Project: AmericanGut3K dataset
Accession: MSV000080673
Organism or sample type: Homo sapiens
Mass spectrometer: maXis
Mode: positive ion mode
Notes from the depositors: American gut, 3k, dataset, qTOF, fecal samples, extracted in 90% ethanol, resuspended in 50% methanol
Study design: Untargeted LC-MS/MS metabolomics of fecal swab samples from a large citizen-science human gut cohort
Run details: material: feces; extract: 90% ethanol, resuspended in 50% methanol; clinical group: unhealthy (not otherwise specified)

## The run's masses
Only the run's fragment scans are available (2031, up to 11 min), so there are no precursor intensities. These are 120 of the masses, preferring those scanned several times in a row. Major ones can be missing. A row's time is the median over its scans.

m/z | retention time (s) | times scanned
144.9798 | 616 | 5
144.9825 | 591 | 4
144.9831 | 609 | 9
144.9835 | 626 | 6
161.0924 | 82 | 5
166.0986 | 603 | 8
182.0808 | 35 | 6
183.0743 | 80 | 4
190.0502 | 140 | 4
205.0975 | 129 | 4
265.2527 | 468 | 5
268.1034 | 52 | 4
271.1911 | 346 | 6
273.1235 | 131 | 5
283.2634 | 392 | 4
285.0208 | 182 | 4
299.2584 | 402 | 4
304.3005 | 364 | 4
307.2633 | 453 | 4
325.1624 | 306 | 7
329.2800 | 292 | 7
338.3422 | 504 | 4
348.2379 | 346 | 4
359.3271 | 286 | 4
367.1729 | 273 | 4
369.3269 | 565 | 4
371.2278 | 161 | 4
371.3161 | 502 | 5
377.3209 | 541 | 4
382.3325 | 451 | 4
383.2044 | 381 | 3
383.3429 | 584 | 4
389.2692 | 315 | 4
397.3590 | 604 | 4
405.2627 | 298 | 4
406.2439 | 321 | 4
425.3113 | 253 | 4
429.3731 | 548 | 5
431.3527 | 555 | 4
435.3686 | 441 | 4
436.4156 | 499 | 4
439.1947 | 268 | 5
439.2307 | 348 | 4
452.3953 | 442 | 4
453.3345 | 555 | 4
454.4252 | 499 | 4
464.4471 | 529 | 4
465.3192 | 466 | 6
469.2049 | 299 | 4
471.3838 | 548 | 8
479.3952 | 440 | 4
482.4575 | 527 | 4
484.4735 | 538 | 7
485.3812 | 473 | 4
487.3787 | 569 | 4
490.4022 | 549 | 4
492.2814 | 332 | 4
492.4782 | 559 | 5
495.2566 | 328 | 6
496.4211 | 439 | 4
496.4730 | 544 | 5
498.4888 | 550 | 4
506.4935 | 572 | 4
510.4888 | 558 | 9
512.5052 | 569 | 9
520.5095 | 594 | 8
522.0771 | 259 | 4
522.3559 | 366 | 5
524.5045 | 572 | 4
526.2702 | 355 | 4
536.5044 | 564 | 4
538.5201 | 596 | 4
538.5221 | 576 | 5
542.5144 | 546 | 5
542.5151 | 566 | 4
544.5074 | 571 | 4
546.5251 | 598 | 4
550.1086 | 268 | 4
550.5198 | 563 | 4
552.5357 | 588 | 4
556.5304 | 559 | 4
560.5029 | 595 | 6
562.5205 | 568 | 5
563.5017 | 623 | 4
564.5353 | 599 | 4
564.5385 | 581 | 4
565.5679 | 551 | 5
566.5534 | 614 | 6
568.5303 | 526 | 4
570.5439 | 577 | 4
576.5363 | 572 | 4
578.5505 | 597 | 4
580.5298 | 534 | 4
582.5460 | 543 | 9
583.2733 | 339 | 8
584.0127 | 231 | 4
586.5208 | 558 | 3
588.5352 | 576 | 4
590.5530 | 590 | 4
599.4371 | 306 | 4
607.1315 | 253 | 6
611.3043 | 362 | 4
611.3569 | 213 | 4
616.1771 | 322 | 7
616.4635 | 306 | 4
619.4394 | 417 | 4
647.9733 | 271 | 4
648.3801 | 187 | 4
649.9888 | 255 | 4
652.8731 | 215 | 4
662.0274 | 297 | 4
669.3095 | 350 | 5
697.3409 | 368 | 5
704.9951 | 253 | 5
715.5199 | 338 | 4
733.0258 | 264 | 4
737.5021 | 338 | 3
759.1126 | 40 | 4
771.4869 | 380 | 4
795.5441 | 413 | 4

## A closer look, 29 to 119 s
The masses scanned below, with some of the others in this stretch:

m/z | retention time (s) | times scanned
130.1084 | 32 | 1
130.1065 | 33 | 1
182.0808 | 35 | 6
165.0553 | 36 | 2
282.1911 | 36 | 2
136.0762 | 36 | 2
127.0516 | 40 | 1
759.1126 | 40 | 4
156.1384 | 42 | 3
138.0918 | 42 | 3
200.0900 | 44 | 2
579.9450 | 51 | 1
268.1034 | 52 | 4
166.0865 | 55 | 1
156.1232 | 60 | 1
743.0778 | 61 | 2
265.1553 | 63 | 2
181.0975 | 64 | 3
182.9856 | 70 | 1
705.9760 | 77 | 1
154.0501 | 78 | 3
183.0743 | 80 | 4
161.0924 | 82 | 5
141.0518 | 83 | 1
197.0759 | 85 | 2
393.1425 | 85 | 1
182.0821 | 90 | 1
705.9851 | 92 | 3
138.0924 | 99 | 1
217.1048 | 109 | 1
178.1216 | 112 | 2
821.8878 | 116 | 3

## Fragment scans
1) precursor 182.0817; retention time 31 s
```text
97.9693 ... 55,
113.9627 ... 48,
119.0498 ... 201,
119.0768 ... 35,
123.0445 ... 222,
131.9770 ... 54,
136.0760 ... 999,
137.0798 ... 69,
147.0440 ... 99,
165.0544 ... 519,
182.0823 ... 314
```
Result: C9H11NO3, seen as [M+H]+. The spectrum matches Tyrosine, NC(Cc1ccc(O)cc1)C(=O)O (MSI level 2). Isomers are not excluded. (Organic acids and derivatives / Carboxylic acids and derivatives).
Peak assignments: m/z 119.0498 C8H7O+ (CH5NO2 lost) | m/z 123.0445 C7H7O2+ (C2H5NO lost) | m/z 136.0760 C8H10NO+ (CH2O2 lost) | m/z 147.0440 C9H7O2+ (H2O + NH3 lost) | m/z 165.0544 C9H9O3+ (NH3 lost) | m/z 182.0823 precursor

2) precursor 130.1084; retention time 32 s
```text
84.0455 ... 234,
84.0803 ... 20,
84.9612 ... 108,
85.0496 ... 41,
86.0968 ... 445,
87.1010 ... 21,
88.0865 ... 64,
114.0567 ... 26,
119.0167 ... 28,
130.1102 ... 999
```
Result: C4H12N5+; most likely C4H11N5 as [M+H]+. No structure assigned.

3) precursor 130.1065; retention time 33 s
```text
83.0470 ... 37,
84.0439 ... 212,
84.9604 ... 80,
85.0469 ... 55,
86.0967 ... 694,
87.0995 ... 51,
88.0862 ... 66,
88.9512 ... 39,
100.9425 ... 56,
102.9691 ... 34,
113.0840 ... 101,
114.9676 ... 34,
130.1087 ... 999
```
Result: Unknown.

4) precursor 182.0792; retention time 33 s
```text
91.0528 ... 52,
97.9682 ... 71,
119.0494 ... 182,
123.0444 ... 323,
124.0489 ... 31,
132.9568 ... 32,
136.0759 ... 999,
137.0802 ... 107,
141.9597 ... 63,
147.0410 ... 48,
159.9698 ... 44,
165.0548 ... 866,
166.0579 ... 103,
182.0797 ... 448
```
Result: Ion formula probably C7H13NNaO3+. This scan alone may not settle the call.

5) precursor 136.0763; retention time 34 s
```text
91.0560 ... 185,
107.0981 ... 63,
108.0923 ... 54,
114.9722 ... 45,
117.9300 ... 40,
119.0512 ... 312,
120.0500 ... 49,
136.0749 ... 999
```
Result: Ion formula C8H10NO+; adduct and structure open. This scan alone may not settle the call.

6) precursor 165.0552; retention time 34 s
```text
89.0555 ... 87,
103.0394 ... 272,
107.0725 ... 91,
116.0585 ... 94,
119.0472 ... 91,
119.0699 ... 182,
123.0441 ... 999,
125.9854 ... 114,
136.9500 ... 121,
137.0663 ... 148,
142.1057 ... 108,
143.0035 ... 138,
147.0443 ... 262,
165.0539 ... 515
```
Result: Ion formula C9H9O3+; adduct and structure open.
Peak assignments: m/z 123.0441 C7H7O2+ (C2H2O lost) | m/z 147.0443 C9H7O2+ (H2O lost) | m/z 165.0539 precursor

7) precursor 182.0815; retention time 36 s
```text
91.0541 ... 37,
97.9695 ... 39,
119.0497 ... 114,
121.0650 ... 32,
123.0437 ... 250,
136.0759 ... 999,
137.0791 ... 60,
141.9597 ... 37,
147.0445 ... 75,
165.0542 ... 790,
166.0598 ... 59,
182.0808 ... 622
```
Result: [M+H]+ of Tyrosine (C9H11NO3); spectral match. NC(Cc1ccc(O)cc1)C(=O)O. (Carboxylic acids and derivatives).
Peak assignments: m/z 91.0541 C7H7+ (C2H5NO3 lost) | m/z 119.0497 C8H7O+ (CH5NO2 lost) | m/z 121.0650 C8H9O+ (CH3NO2 lost) | m/z 123.0437 C7H7O2+ (C2H5NO lost) | m/z 136.0759 C8H10NO+ (CH2O2 lost) | m/z 147.0445 C9H7O2+ (H2O + NH3 lost) | m/z 165.0542 C9H9O3+ (NH3 lost) | m/z 182.0808 precursor

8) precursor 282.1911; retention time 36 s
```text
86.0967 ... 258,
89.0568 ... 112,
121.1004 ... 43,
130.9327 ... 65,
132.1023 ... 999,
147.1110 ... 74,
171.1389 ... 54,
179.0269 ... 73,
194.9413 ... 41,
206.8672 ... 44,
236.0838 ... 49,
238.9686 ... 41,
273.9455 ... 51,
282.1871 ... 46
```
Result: Ion formula probably C12H28NO6+.
Peak assignments: m/z 86.0967 C5H12N+ | m/z 132.1023 C6H14NO2+ | m/z 171.1389 C10H19O2+

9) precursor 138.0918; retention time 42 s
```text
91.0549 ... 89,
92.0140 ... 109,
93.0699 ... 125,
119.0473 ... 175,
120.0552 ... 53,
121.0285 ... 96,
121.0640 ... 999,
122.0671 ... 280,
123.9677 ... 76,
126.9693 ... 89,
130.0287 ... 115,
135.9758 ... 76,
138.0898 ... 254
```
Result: Ion formula probably C8H12NO+. This scan alone may not settle the call.
Peak assignments: m/z 91.0549 C7H7+ (CH5NO lost) | m/z 93.0699 C7H9+ (CH3NO lost) | m/z 121.0640 C8H9O+ (NH3 lost)

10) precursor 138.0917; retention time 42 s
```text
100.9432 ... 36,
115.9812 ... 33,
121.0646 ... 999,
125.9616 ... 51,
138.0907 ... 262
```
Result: Ion formula C8H12NO+; adduct and structure open.
Peak assignments: m/z 121.0646 C8H9O+ (NH3 lost) | m/z 138.0907 precursor

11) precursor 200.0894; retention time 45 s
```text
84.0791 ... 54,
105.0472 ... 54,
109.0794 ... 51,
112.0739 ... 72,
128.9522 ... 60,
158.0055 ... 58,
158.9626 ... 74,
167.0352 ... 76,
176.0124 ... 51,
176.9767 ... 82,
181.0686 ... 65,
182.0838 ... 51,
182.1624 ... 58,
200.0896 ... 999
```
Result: Ion formula probably C7H15NNaO4+. Another ion of the same compound would help confirm this.

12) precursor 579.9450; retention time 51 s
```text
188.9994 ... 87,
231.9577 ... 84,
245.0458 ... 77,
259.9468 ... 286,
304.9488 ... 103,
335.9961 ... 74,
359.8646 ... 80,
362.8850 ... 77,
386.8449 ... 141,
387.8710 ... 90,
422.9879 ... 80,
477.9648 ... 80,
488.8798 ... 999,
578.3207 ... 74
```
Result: Reads as inorganic or metal-containing ion.

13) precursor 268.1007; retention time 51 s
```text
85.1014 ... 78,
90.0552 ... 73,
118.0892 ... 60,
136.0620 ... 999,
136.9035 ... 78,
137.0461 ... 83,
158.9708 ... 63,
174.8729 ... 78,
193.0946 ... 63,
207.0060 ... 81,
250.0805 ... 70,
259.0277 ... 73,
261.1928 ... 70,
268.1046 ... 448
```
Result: Fragments with one fitting formula: 90.0552 C3H8NO2+, 85.1014 C6H13+.

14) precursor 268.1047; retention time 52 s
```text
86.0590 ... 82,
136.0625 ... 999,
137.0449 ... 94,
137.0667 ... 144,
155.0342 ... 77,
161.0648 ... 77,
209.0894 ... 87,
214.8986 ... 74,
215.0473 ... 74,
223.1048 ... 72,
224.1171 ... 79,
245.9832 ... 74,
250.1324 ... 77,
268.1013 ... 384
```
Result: Tentatively Adenosine, Nc1ncnc2c1ncn2C1OC(CO)C(O)C1O or a related isomer (C10H13N5O4, [M+H]+). Likely class: Purine nucleosides.
Possible structures for C10H13N5O4 [M+H]+ (probability): Adenosine, Nc1ncnc2c1ncn2C1OC(CO)C(O)C1O (0.26) | 2-(6-aminopurin-9-yl)-5-methoxyoxolane-3,4-diol, COC1OC(n2cnc3c(N)ncnc32)C(O)C1O (0.06) | 2-(hydroxymethyl)-5-(2-imino-1H-purin-9-yl)oxolane-3,4-diol, N=c1nc2c(c[nH]1)ncn2C1OC(CO)C(O)C1O (0.06) | something else (0.62)
Peak assignments: m/z 136.0625 C5H6N5+ | m/z 155.0342 C7H7O4+

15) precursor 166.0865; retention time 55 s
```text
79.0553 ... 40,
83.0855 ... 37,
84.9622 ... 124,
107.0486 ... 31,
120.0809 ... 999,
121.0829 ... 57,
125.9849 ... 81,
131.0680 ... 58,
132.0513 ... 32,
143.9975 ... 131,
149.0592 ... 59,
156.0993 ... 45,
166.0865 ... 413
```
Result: Ion formula C9H12NO2+; adduct and structure open.
Peak assignments: m/z 120.0809 C8H10N+ (CH2O2 lost) | m/z 149.0592 C9H9O2+ (NH3 lost) | m/z 166.0865 precursor

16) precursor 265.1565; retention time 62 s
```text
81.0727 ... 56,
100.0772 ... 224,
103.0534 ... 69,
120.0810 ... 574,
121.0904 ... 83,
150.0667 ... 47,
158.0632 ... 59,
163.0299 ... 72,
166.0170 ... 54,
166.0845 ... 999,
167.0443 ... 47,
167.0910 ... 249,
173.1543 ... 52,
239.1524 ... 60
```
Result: Fragments with one fitting formula: 173.1543 C10H21O2+, 120.0810 C8H10N+. Possible markers: 120.0810 (phenylalanine immonium).

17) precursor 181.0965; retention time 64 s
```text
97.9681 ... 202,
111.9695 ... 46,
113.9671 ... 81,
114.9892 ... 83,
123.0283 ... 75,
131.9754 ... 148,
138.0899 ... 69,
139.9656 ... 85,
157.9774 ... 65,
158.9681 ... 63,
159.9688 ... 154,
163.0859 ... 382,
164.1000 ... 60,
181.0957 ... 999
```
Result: Neutral losses: H2O to 163.0859, HNCO to 138.0899.

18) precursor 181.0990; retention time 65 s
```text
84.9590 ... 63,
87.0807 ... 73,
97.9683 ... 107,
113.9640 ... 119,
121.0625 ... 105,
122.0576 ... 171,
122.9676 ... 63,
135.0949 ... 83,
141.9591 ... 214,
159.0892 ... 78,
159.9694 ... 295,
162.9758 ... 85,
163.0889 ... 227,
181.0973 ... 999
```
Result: Neutral losses: H2O to 163.0889. Fragments with one fitting formula: 87.0807 C5H11O+.

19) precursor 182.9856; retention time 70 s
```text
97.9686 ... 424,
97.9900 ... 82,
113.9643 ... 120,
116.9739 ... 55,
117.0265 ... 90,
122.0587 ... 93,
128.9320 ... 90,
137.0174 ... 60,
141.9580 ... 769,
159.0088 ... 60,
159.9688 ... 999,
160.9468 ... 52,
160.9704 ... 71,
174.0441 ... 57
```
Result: Reads as inorganic or metal-containing ion.

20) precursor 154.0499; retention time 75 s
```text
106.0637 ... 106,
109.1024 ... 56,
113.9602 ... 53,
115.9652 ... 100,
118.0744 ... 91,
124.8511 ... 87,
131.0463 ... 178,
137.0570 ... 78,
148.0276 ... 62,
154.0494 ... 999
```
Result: Ion formula probably C7H8NO3+.

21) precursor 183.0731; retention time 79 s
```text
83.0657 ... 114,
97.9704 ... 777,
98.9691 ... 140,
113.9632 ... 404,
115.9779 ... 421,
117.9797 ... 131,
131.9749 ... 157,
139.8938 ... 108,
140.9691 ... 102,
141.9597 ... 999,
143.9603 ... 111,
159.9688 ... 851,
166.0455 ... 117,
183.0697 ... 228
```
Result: Reads as inorganic or metal-containing ion.

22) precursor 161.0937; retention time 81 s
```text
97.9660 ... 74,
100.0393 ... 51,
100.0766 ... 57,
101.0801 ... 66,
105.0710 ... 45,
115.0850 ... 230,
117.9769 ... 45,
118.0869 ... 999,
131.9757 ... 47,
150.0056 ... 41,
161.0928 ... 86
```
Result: Neutral losses: HNCO to 118.0869. Fragments with one fitting formula: 118.0869 C5H12NO2+, 100.0393 C4H6NO2+.

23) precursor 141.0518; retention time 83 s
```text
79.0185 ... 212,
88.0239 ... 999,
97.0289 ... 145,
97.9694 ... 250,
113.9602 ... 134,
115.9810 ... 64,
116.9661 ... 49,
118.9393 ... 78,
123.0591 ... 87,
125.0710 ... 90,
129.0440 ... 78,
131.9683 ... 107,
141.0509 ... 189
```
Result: Fragments with one fitting formula: 97.0289 C5H5O2+.

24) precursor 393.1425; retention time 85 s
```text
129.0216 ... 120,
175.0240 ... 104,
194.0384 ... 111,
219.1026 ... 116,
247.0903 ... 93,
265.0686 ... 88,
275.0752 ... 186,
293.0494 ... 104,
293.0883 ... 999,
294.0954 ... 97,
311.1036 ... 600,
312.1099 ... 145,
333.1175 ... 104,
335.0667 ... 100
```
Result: Candidate ion formulas, none certain: C20H20F3N2O3+, score 0.36.

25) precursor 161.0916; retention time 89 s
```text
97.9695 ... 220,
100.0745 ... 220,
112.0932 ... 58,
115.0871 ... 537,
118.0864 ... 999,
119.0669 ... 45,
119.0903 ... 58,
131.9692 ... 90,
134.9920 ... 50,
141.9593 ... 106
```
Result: C6H13N2O3+; most likely C6H12N2O3 as [M+H]+. No structure assigned. This scan alone may not settle the call.
Peak assignments: m/z 115.0871 C5H11N2O+ (CH2O2 lost) | m/z 118.0864 C5H12NO2+ (HNCO lost)

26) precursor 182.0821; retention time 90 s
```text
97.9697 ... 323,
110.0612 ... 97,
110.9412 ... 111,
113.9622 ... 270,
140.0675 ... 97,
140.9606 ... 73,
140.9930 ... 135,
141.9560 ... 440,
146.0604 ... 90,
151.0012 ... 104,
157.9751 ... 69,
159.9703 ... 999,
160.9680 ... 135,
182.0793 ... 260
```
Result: Ion formula probably C9H12NO3+. Some main peaks are unassigned, so the spectrum may be mixed.

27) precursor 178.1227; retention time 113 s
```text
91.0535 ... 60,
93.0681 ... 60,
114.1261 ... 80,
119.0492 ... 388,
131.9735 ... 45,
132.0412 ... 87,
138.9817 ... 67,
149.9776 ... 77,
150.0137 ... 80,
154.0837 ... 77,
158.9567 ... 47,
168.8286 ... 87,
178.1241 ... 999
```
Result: Ion formula C11H16NO+; adduct and structure open.

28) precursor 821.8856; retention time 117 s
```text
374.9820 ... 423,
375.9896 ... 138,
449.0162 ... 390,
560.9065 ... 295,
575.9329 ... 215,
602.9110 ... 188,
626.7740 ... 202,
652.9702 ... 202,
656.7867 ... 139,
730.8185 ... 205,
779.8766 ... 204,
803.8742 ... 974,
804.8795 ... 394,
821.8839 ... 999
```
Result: Neutral losses: H2O to 803.8742, C2H2O to 779.8766.

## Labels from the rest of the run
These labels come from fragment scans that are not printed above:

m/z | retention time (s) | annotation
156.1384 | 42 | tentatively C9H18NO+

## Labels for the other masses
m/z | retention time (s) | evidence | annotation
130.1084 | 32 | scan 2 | probably C4H11N5 [M+H]+
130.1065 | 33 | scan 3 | no label
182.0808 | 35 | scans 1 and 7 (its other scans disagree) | putatively Tyrosine, C9H11NO3 [M+H]+
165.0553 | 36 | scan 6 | C9H9O3+
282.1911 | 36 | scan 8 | tentatively C12H28NO6+
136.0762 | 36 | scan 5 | probably C8H10NO+
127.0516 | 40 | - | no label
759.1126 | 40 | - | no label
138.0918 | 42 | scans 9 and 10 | tentatively C8H12NO+
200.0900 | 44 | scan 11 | tentatively C7H15NNaO4+
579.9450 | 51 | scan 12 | probably an inorganic or metal-containing ion
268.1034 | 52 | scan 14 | tentatively Adenosine or an isomer, C10H13N5O4 [M+H]+
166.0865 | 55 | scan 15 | C9H12NO2+
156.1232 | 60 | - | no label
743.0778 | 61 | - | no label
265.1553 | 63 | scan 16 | no label
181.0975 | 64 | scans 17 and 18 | no label
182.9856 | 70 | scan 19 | probably an inorganic or metal-containing ion
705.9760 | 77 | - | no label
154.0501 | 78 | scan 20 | tentatively C7H8NO3+
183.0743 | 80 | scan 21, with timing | probably [M+Na]+ of the molecule that gives 161.0924 (C6H12N2O3)
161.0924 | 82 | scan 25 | probably C6H12N2O3 [M+H]+
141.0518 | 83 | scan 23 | no label
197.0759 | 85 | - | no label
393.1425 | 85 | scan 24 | no label
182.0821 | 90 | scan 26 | tentatively C9H12NO3+ (the spectrum may be mixed)
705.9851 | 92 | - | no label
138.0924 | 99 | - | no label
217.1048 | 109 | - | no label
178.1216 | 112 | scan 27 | probably C11H16NO+
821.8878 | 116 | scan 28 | no label

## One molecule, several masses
- At 82 s, 2 masses probably come from one molecule, C6H12N2O3: 161.0924 [M+H]+ and 183.0743 [M+Na]+.